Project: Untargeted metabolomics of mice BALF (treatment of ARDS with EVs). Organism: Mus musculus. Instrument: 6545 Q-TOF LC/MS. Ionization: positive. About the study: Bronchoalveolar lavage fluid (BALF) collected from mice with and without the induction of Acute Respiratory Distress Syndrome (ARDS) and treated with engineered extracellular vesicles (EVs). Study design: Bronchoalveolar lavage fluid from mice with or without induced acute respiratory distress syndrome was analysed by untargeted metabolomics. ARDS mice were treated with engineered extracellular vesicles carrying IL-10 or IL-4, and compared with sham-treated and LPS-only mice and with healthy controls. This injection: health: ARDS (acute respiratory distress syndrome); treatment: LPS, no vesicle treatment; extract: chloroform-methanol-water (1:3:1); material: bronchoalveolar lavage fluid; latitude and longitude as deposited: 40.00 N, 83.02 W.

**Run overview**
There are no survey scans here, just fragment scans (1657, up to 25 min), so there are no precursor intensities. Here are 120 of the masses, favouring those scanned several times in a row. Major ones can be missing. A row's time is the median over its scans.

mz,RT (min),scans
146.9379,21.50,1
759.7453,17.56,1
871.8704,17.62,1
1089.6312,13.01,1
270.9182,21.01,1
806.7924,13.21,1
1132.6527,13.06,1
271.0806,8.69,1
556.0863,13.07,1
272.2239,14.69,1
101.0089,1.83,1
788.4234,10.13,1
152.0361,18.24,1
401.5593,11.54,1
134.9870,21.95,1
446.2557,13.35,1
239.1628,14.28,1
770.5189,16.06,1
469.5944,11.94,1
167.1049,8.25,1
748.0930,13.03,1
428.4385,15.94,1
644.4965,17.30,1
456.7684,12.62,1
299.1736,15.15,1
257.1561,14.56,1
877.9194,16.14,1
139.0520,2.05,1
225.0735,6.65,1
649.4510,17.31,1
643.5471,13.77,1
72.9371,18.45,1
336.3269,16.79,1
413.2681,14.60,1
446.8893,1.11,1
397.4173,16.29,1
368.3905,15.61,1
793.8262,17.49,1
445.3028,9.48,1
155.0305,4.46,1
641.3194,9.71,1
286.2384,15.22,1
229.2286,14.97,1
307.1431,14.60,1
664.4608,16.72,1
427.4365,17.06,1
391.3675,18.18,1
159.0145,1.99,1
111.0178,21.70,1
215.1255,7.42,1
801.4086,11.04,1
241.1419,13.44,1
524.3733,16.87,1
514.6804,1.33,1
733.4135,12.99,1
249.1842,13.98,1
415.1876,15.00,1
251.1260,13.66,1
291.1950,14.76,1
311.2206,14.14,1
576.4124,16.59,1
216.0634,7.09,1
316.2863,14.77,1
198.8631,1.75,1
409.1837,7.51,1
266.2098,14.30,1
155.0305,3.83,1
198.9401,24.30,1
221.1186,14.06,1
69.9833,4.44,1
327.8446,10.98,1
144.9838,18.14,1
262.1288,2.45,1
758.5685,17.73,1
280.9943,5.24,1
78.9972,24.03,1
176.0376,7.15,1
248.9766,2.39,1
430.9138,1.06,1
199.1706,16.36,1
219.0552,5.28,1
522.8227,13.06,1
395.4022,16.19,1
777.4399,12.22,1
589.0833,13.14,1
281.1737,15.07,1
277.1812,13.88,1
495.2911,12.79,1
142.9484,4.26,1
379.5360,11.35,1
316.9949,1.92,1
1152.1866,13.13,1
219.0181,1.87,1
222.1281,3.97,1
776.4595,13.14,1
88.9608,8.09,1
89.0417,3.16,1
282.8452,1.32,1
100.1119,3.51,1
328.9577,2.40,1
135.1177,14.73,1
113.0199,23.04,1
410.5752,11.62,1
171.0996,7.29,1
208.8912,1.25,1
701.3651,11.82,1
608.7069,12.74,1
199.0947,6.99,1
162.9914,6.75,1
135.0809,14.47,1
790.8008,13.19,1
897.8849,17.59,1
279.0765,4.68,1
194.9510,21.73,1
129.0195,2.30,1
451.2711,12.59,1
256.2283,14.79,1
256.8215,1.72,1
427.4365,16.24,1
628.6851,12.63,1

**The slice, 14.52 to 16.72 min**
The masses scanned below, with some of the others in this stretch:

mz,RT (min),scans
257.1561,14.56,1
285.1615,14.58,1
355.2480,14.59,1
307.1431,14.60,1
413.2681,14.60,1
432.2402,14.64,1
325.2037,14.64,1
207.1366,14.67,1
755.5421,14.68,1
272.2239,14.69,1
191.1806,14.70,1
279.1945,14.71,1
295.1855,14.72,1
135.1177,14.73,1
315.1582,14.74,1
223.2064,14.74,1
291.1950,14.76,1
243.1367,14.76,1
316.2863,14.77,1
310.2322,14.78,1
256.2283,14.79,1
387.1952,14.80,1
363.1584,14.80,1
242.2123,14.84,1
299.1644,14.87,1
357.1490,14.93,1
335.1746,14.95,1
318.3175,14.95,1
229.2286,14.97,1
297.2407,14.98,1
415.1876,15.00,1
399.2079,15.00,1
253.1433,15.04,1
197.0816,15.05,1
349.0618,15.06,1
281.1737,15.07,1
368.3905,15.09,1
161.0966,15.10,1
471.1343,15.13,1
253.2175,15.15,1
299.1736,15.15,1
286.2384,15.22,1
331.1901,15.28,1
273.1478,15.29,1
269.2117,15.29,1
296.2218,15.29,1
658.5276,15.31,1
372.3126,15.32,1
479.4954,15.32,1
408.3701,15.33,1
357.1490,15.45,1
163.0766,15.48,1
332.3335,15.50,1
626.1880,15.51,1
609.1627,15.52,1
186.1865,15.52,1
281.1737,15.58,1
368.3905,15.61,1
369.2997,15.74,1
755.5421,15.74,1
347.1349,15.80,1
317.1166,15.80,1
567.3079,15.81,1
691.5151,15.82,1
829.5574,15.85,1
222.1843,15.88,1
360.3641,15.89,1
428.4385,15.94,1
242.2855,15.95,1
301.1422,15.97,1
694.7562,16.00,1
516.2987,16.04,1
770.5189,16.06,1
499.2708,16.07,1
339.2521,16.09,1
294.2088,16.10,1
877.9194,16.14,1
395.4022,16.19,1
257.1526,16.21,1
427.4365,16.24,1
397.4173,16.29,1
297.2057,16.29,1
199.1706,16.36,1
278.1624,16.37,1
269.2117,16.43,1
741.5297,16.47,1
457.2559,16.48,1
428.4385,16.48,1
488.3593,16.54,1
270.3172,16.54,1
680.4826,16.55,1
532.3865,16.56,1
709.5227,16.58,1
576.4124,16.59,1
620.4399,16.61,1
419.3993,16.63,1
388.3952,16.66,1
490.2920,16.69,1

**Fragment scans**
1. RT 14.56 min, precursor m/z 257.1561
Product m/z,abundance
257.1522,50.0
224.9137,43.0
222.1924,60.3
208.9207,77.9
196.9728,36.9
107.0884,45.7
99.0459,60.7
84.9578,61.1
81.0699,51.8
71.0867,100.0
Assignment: No confident formula. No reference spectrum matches.

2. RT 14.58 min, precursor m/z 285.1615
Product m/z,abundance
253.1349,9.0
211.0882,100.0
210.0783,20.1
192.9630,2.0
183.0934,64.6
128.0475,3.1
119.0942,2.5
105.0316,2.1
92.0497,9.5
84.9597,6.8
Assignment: Likely formula C17H20N2O2 ([M+H]+, ion C17H21N2O2+). (p = 0.95).
Peak formulas, by exact mass:
- m/z 92.0497 C6H6N+ (loss of C11H15NO2)
- m/z 211.0882 C13H11N2O+ (loss of C4H10O)
- m/z 253.1349 C16H17N2O+ (loss of CH4O)

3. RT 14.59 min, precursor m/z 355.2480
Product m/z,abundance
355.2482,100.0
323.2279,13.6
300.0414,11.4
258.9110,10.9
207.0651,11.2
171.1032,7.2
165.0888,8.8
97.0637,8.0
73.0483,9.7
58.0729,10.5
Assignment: No confident formula. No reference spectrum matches.

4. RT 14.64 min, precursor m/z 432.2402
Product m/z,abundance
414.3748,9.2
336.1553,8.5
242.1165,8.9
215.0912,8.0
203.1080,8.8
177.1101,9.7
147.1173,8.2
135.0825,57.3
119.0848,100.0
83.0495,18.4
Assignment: No confident formula. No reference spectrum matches.

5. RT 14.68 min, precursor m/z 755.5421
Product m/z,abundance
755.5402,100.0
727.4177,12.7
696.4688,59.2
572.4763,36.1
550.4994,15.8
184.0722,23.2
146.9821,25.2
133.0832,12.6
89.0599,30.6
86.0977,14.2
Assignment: Neutral losses: C3H9N to 696.4688. No confident formula. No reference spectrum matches.

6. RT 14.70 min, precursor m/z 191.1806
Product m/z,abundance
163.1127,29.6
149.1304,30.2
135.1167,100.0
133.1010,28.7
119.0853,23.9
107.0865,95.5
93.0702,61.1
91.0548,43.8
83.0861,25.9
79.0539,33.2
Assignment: The ion is C14H23+. (p = 1.00).
Peak formulas, by exact mass:
- m/z 79.0539 C6H7+ (loss of C8H16)
- m/z 83.0861 C6H11+ (loss of C8H12)
- m/z 91.0548 C7H7+ (loss of C7H16)
- m/z 93.0702 C7H9+ (loss of C7H14)
- m/z 107.0865 C8H11+ (loss of C6H12)
- m/z 119.0853 C9H11+ (loss of C5H12)
- m/z 133.1010 C10H13+ (loss of C4H10)
- m/z 135.1167 C10H15+ (loss of C4H8)

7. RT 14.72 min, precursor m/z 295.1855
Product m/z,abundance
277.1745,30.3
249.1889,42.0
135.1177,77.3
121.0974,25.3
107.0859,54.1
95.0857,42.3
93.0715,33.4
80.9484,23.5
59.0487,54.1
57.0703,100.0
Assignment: Neutral losses: H2O to 277.1745. Ranked ion formulas (unconfirmed): C16H27N2OS+, score 0.32. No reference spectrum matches.

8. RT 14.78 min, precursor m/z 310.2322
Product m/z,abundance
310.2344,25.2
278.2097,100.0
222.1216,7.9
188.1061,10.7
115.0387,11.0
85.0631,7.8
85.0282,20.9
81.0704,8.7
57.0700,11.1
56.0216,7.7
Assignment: No confident formula. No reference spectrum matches.

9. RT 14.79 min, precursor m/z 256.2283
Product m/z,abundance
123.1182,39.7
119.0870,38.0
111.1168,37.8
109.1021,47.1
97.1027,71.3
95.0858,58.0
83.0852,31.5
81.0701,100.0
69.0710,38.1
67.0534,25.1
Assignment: The ion is C15H30NO2+. (p = 1.00).
Peak formulas, by exact mass:
- m/z 67.0534 C5H7+ (loss of C10H23NO2)
- m/z 69.0710 C5H9+ (loss of C10H21NO2)
- m/z 81.0701 C6H9+ (loss of C9H21NO2)
- m/z 83.0852 C6H11+ (loss of C9H19NO2)
- m/z 95.0858 C7H11+ (loss of C8H19NO2)
- m/z 109.1021 C8H13+ (loss of C7H17NO2)
- m/z 111.1168 C8H15+ (loss of C7H15NO2)
- m/z 123.1182 C9H15+ (loss of C6H15NO2)

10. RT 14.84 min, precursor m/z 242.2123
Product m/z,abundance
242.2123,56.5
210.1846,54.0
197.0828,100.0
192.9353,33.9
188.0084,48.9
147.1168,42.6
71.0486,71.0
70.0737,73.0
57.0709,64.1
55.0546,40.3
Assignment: Tentative composition C14H28NO2+.

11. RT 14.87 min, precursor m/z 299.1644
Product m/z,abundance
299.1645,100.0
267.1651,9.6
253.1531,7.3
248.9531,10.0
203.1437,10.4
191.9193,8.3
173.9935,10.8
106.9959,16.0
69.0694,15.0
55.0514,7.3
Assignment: No confident formula. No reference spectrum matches.

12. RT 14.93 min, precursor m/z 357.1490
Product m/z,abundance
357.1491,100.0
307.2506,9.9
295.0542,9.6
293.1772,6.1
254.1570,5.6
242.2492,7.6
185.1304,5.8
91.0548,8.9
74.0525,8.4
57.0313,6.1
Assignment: No confident formula. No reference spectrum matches.

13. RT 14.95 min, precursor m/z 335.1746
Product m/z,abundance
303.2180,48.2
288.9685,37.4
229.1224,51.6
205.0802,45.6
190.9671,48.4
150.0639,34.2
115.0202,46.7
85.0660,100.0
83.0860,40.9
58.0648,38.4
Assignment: No confident formula. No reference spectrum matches.

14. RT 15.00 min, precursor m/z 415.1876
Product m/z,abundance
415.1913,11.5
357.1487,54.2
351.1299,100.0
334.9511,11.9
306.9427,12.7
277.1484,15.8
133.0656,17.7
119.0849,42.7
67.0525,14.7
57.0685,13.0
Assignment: No confident formula. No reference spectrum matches.

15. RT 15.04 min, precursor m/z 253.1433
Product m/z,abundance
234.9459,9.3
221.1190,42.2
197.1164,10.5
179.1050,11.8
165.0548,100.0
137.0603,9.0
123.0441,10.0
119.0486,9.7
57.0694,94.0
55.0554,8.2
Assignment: Likely formula C14H20O4 ([M+H]+, ion C14H21O4+). (p = 0.93).
Peak formulas, by exact mass:
- m/z 55.0554 C4H7+ (loss of C10H14O4)
- m/z 57.0694 C4H9+ (loss of C10H12O4)
- m/z 119.0486 C8H7O+ (loss of C6H14O3)
- m/z 123.0441 C7H7O2+ (loss of C7H14O2)
- m/z 137.0603 C8H9O2+ (loss of C6H12O2)
- m/z 165.0548 C9H9O3+ (loss of C5H12O)
- m/z 197.1164 C11H17O3+ (loss of C3H4O)
- m/z 221.1190 C13H17O3+ (loss of CH4O)

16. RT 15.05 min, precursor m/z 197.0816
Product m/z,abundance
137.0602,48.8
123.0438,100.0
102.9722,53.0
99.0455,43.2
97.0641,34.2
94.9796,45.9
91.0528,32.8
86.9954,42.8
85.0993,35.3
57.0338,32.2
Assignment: The ion is C10H13O4+.

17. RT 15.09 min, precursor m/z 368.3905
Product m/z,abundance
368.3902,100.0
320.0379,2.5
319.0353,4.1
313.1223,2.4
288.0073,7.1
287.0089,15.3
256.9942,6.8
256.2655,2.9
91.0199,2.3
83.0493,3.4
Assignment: No confident formula. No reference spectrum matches.

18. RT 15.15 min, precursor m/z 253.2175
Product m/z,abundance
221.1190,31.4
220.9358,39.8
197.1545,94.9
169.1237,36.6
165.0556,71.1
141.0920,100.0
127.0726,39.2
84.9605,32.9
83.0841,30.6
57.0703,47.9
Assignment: Tentative composition C16H29O2+. Much of the strong signal is not assigned to this ion.

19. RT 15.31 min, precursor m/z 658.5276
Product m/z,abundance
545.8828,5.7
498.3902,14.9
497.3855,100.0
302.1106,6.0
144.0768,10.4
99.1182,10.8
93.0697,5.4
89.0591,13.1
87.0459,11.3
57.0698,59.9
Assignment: [M+NH4]+ of C37H68O8; best candidate, uncertain: CCCCC(CC)C(=O)OCC(COC(=O)C(CC)CCCC)(COC(=O)C(CC)CCCC)COC(=O)C(CC)CCCC. (p = 0.68). Class: Carboxylic acids and derivatives.
Peak formulas, by exact mass:
- m/z 57.0698 C4H9+
- m/z 93.0697 C7H9+
- m/z 99.1182 C7H15+
- m/z 497.3855 C29H53O6+ (loss of C8H19NO2)
Chance of each structure for C37H68O8 [M+NH4]+:
- CCCCC(CC)C(=O)OCC(COC(=O)C(CC)CCCC)(COC(=O)C(CC)CCCC)COC(=O)C(CC)CCCC, p=68%
- something else, p=32%

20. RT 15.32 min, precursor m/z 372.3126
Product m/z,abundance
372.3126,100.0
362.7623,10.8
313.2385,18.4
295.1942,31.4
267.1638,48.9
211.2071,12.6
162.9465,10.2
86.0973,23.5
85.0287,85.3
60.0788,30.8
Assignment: The ion is C21H42NO4+.

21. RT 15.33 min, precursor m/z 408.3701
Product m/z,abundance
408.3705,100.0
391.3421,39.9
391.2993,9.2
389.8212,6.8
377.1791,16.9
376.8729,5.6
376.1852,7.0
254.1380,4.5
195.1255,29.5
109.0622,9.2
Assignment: Tentative composition C22H50NO5+. A better scan would help confirm this.

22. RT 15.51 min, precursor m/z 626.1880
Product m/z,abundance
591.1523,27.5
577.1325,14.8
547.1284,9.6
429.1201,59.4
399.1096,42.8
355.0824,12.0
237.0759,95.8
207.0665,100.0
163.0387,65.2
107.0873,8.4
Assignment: Likely formula C31H28O13 ([M+NH4]+, ion C31H32NO13+). (p = 0.91).
Peak formulas, by exact mass:
- m/z 163.0387 C9H7O3+
- m/z 207.0665 C11H11O4+
- m/z 237.0759 C12H13O5+
- m/z 355.0824 C19H15O7+
- m/z 399.1096 C21H19O8+
- m/z 429.1201 C22H21O9+ (loss of C9H11NO4)
- m/z 577.1325 C30H25O12+
- m/z 591.1523 C31H27O12+ (loss of H2O + NH3)
Chance of each structure for C31H28O13 [M+NH4]+:
- COC(=O)c1ccc(C(=O)OCCOC(=O)c2ccc(C(=O)OCCOC(=O)c3ccc(C(=O)OCCO)cc3)cc2)cc1 (in silico), p=15%
- something else, p=85%

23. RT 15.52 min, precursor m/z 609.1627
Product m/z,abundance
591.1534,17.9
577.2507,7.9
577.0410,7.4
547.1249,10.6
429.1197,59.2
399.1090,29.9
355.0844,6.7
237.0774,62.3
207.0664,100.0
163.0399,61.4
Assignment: Comes out with scan 22, and together they fit one molecule, C31H28O13, as [M+NH4]+ there and [M+H]+ here. The ion is then C31H29O13+.
Peak formulas, by exact mass:
- m/z 163.0399 C9H7O3+
- m/z 207.0664 C11H11O4+
- m/z 237.0774 C12H13O5+
- m/z 399.1090 C21H19O8+
- m/z 429.1197 C22H21O9+ (loss of C9H8O4)
- m/z 547.1249 C29H23O11+ (loss of C2H6O2)
- m/z 591.1534 C31H27O12+ (loss of H2O)

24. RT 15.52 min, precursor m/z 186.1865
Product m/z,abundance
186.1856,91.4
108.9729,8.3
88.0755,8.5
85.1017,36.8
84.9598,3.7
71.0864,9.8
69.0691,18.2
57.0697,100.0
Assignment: The ion is C11H24NO+. (p = 1.00).
Peak formulas, by exact mass:
- m/z 57.0697 C4H9+ (loss of C7H15NO)
- m/z 69.0691 C5H9+ (loss of C6H15NO)
- m/z 71.0864 C5H11+ (loss of C6H13NO)
- m/z 85.1017 C6H13+ (loss of C5H11NO)
- m/z 88.0755 C4H10NO+ (loss of C7H14)
- m/z 186.1856 precursor

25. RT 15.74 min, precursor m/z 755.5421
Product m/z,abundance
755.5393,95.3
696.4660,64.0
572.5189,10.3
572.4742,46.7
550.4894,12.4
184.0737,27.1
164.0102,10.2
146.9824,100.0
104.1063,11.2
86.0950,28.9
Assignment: Neutral losses: C3H9N to 696.4660. No confident formula. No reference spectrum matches.

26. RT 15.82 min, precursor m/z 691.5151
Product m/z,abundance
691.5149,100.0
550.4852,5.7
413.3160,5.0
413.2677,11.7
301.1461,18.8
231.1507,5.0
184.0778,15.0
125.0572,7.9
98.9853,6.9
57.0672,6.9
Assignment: No confident formula. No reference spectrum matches.

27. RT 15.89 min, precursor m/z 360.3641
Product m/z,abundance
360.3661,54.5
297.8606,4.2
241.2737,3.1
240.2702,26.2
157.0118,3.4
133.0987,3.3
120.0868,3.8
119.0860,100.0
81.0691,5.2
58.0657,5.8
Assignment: Ranked ion formulas (unconfirmed): C25H46N+, score 0.83. Assuming C25H46N+: peaks explained: 240.2702 C16H34N+, 119.0860 C9H11+, 81.0691 C6H9+, 58.0657 C3H8N+. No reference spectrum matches.

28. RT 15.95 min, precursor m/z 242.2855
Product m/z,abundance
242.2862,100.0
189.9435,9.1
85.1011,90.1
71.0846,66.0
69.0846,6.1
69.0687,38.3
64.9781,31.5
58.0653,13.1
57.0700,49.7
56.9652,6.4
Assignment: The ion is C16H36N+. (p = 1.00). Class: Organonitrogen compounds.
Peak formulas, by exact mass:
- m/z 57.0700 C4H9+ (loss of C12H27N)
- m/z 58.0653 C3H8N+ (loss of C13H28)
- m/z 69.0687 C5H9+
- m/z 71.0846 C5H11+ (loss of C11H25N)
- m/z 85.1011 C6H13+ (loss of C10H23N)
- m/z 242.2862 precursor

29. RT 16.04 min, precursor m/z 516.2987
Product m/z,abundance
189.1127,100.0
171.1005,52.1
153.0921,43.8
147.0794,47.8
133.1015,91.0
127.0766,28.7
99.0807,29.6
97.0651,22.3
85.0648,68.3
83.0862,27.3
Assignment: Likely formula C29H38O7 ([M+NH4]+, ion C29H42NO7+). (p = 0.88).
Peak formulas, by exact mass:
- m/z 83.0862 C6H11+
- m/z 85.0648 C5H9O+
- m/z 97.0651 C6H9O+
- m/z 99.0807 C6H11O+
- m/z 127.0766 C7H11O2+
- m/z 133.1015 C10H13+
- m/z 147.0794 C10H11O+
- m/z 153.0921 C9H13O2+
- m/z 171.1005 C9H15O3+
- m/z 189.1127 C9H17O4+

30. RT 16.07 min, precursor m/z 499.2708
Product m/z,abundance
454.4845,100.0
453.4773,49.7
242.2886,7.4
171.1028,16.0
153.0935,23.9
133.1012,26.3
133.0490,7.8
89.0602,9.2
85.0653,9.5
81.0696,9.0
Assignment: Appears at about the same time as scan 29, and the two masses fit one molecule, C29H38O7, as [M+NH4]+ there and [M+H]+ here. The ion is then C29H39O7+.

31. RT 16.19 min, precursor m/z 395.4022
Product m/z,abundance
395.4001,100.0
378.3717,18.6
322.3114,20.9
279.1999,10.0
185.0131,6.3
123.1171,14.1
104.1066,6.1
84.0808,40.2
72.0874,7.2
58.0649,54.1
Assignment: Tentative composition C25H51N2O+. (p = 0.83).
Peak formulas, by exact mass:
- m/z 58.0649 C3H8N+
- m/z 84.0808 C5H10N+
- m/z 104.1066 C5H14NO+
- m/z 123.1171 C9H15+
- m/z 322.3114 C21H40NO+ (loss of C4H11N)
- m/z 378.3717 C25H48NO+ (loss of NH3)
- m/z 395.4001 precursor
Chance of each structure for C25H50N2O [M+H]+:
- N-(2,2,6,6-tetramethylpiperidin-4-yl)hexadecanamide, CCCCCCCCCCCCCCCC(=O)NC1CC(C)(C)NC(C)(C)C1, p=14%
- CCC(C)(CC)CC(C)(C(=O)NC1CC(C)(C)NC(C)(C)C1)C(C)(CC)CC, p=5%
- something else, p=81%

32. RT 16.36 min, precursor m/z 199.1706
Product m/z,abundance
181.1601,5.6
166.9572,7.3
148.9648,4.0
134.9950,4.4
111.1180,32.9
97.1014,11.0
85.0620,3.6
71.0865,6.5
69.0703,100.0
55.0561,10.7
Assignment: The ion is C12H23O2+. (p = 1.00).
Peak formulas, by exact mass:
- m/z 69.0703 C5H9+ (loss of C7H14O2)
- m/z 71.0865 C5H11+ (loss of C7H12O2)
- m/z 97.1014 C7H13+ (loss of C5H10O2)
- m/z 111.1180 C8H15+ (loss of C4H8O2)
- m/z 181.1601 C12H21O+ (loss of H2O)
Chance of each structure for C12H24O3 [M+H-H2O]+:
- CC(C)C(=O)OCC(C)(C)C(O)C(C)C, p=16%
- something else, p=84%

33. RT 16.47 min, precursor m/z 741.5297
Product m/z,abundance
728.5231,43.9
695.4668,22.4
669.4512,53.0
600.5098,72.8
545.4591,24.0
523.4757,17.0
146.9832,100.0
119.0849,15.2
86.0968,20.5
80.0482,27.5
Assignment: Neutral losses: C2H8NO4P to 600.5098. No confident formula. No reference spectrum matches.

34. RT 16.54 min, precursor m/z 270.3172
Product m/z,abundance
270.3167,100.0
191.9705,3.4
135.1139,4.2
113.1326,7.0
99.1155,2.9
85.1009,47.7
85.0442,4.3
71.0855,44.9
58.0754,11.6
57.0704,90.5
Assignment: The ion is C18H40N+. (p = 1.00). Class: Organonitrogen compounds.
Peak formulas, by exact mass:
- m/z 57.0704 C4H9+
- m/z 71.0855 C5H11+ (loss of C13H29N)
- m/z 85.1009 C6H13+ (loss of C12H27N)
- m/z 113.1326 C8H17+ (loss of C10H23N)
- m/z 270.3167 precursor

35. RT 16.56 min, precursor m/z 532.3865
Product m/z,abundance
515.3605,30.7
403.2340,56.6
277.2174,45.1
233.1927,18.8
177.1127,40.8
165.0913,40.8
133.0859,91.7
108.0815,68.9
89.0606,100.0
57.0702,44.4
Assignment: The ion is C28H54NO8+. (p = 1.00). Class: Benzene and substituted derivatives.
Peak formulas, by exact mass:
- m/z 57.0702 C4H9+
- m/z 165.0913 C10H13O2+
- m/z 277.2174 C18H29O2+
- m/z 403.2340 C20H35O8+ (loss of C8H19N)
- m/z 515.3605 C28H51O8+ (loss of NH3)

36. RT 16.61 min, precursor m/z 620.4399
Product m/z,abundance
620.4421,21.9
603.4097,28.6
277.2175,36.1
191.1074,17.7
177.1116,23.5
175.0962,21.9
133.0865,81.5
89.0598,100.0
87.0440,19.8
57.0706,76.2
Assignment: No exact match. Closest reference: Nonoxynol-9, CCCCCCCCCc1ccc(OCCOCCOCCOCCOCCOCCOCCOCCOCCO)cc1 ([M+NH4]+ 634.4525), shifted by -14.0157 (-CH2). Formula C32H58O10, [M+NH4]+. Treat the relationship as a lead only.
Peak formulas, by exact mass:
- m/z 57.0706 C4H9+
- m/z 87.0440 C4H7O2+
- m/z 89.0598 C4H9O2+
- m/z 133.0865 C6H13O3+
- m/z 175.0962 C8H15O4+
- m/z 177.1116 C8H17O4+
- m/z 191.1074 C12H15O2+
- m/z 277.2175 C18H29O2+
- m/z 603.4097 C32H59O10+ (loss of NH3)
- m/z 620.4421 precursor

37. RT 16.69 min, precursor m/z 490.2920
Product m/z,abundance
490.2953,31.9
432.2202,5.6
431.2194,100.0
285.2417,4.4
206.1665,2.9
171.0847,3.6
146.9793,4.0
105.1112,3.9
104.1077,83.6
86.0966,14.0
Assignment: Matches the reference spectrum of LPC 14:0: C22H46NO7P, ion [M+Na]+. Belongs to lysophosphatidylcholine.
Peak formulas, by exact mass:
- m/z 86.0966 C5H12N+
- m/z 104.1077 C5H14NO+
- m/z 285.2417 C17H33O3+
- m/z 431.2194 C19H37NaO7P+ (loss of C3H9N)
- m/z 490.2953 precursor

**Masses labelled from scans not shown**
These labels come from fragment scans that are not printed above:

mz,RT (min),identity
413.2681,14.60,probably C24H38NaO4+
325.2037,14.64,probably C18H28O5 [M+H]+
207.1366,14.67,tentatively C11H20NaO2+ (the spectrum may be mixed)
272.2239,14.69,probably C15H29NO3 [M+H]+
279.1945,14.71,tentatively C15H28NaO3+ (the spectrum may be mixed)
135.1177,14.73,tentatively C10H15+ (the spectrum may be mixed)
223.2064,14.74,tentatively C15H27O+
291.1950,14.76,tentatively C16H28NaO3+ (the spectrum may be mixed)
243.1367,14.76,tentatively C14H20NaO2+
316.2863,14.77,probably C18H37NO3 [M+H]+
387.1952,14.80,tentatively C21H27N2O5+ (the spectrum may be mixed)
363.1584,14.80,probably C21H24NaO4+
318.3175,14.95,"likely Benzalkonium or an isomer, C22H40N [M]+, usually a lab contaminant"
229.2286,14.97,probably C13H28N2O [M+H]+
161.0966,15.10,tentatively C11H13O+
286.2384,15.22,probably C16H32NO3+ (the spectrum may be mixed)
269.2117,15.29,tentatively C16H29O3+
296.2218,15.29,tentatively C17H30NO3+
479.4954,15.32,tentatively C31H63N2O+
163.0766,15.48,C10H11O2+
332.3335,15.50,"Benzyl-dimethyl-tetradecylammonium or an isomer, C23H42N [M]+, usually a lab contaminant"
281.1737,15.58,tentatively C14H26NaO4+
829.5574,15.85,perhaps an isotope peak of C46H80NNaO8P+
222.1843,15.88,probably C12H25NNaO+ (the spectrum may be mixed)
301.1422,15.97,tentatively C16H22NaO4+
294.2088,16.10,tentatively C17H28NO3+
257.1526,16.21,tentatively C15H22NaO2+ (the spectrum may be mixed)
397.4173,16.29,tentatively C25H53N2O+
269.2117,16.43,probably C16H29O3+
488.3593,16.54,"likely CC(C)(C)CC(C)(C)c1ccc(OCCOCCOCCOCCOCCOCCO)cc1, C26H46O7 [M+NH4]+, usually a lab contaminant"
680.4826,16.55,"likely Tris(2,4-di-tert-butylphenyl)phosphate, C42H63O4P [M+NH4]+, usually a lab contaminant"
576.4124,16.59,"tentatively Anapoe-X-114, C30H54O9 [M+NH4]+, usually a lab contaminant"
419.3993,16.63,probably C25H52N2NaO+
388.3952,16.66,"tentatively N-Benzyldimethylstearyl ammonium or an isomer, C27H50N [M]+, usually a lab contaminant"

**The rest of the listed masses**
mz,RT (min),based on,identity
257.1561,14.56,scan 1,not assigned
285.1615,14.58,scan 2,probably C17H20N2O2 [M+H]+
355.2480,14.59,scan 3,not assigned
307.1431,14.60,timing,probably [M+Na]+ of the molecule that gives 285.1615 (C17H20N2O2)
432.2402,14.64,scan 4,not assigned
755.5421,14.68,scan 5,not assigned
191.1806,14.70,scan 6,C14H23+
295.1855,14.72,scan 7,not assigned
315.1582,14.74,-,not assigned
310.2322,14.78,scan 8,not assigned
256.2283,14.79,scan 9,C15H30NO2+
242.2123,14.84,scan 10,tentatively C14H28NO2+
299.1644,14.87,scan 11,not assigned
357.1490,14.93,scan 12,not assigned
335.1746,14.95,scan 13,not assigned
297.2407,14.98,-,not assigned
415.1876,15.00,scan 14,not assigned
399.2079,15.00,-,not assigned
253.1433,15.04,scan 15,probably C14H20O4 [M+H]+
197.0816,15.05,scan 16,probably C10H13O4+
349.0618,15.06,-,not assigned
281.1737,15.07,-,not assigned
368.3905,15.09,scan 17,not assigned
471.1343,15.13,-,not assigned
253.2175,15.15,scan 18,tentatively C16H29O2+ (the spectrum may be mixed)
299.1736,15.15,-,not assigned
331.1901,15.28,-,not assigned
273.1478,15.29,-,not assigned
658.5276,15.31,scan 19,"tentatively CCCCC(CC)C(=O)OCC(COC(=O)C(CC)CCCC)(COC(=O)C(CC)CCCC)COC(=O)C(CC)CCCC, C37H68O8 [M+NH4]+, usually a lab contaminant"
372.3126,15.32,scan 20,probably C21H42NO4+
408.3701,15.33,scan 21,tentatively C22H50NO5+
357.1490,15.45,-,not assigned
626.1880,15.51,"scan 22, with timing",probably [M+NH4]+ of the molecule that gives 609.1627 (C31H28O13)
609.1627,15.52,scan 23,probably C31H28O13 [M+H]+
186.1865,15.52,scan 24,C11H24NO+
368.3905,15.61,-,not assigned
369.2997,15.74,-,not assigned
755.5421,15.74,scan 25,not assigned
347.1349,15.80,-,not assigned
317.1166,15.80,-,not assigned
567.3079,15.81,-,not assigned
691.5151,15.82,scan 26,not assigned
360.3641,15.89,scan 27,not assigned
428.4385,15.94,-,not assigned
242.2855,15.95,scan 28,C16H36N+
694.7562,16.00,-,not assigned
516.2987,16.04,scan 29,probably C29H38O7 [M+NH4]+
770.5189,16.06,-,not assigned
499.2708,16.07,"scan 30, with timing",probably [M+H]+ of the molecule that gives 516.2987 (C29H38O7)
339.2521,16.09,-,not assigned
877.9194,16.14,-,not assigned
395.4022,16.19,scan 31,tentatively C25H51N2O+
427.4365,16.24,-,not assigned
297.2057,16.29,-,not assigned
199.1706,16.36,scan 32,C12H23O2+
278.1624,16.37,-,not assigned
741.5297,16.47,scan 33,not assigned
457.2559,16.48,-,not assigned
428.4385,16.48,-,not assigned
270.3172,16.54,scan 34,C18H40N+
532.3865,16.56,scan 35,"C28H54NO8+, in a PEG-type series, so probably a contaminant"
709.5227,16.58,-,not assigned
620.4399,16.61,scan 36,"probably C32H58O10 [M+NH4]+, in a PEG-type series, so probably a contaminant"
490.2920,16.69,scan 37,"putatively LPC 14:0, C22H46NO7P [M+Na]+"

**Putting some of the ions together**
- At 14.58 min, 2 masses probably come from one molecule, C17H20N2O2: 285.1615 [M+H]+ and 307.1431 [M+Na]+.
- At 15.52 min, 2 masses probably come from one molecule, C31H28O13: 609.1627 [M+H]+ and 626.1880 [M+NH4]+.
- At 16.04 min, 2 masses probably come from one molecule, C29H38O7: 516.2987 [M+NH4]+ and 499.2708 [M+H]+.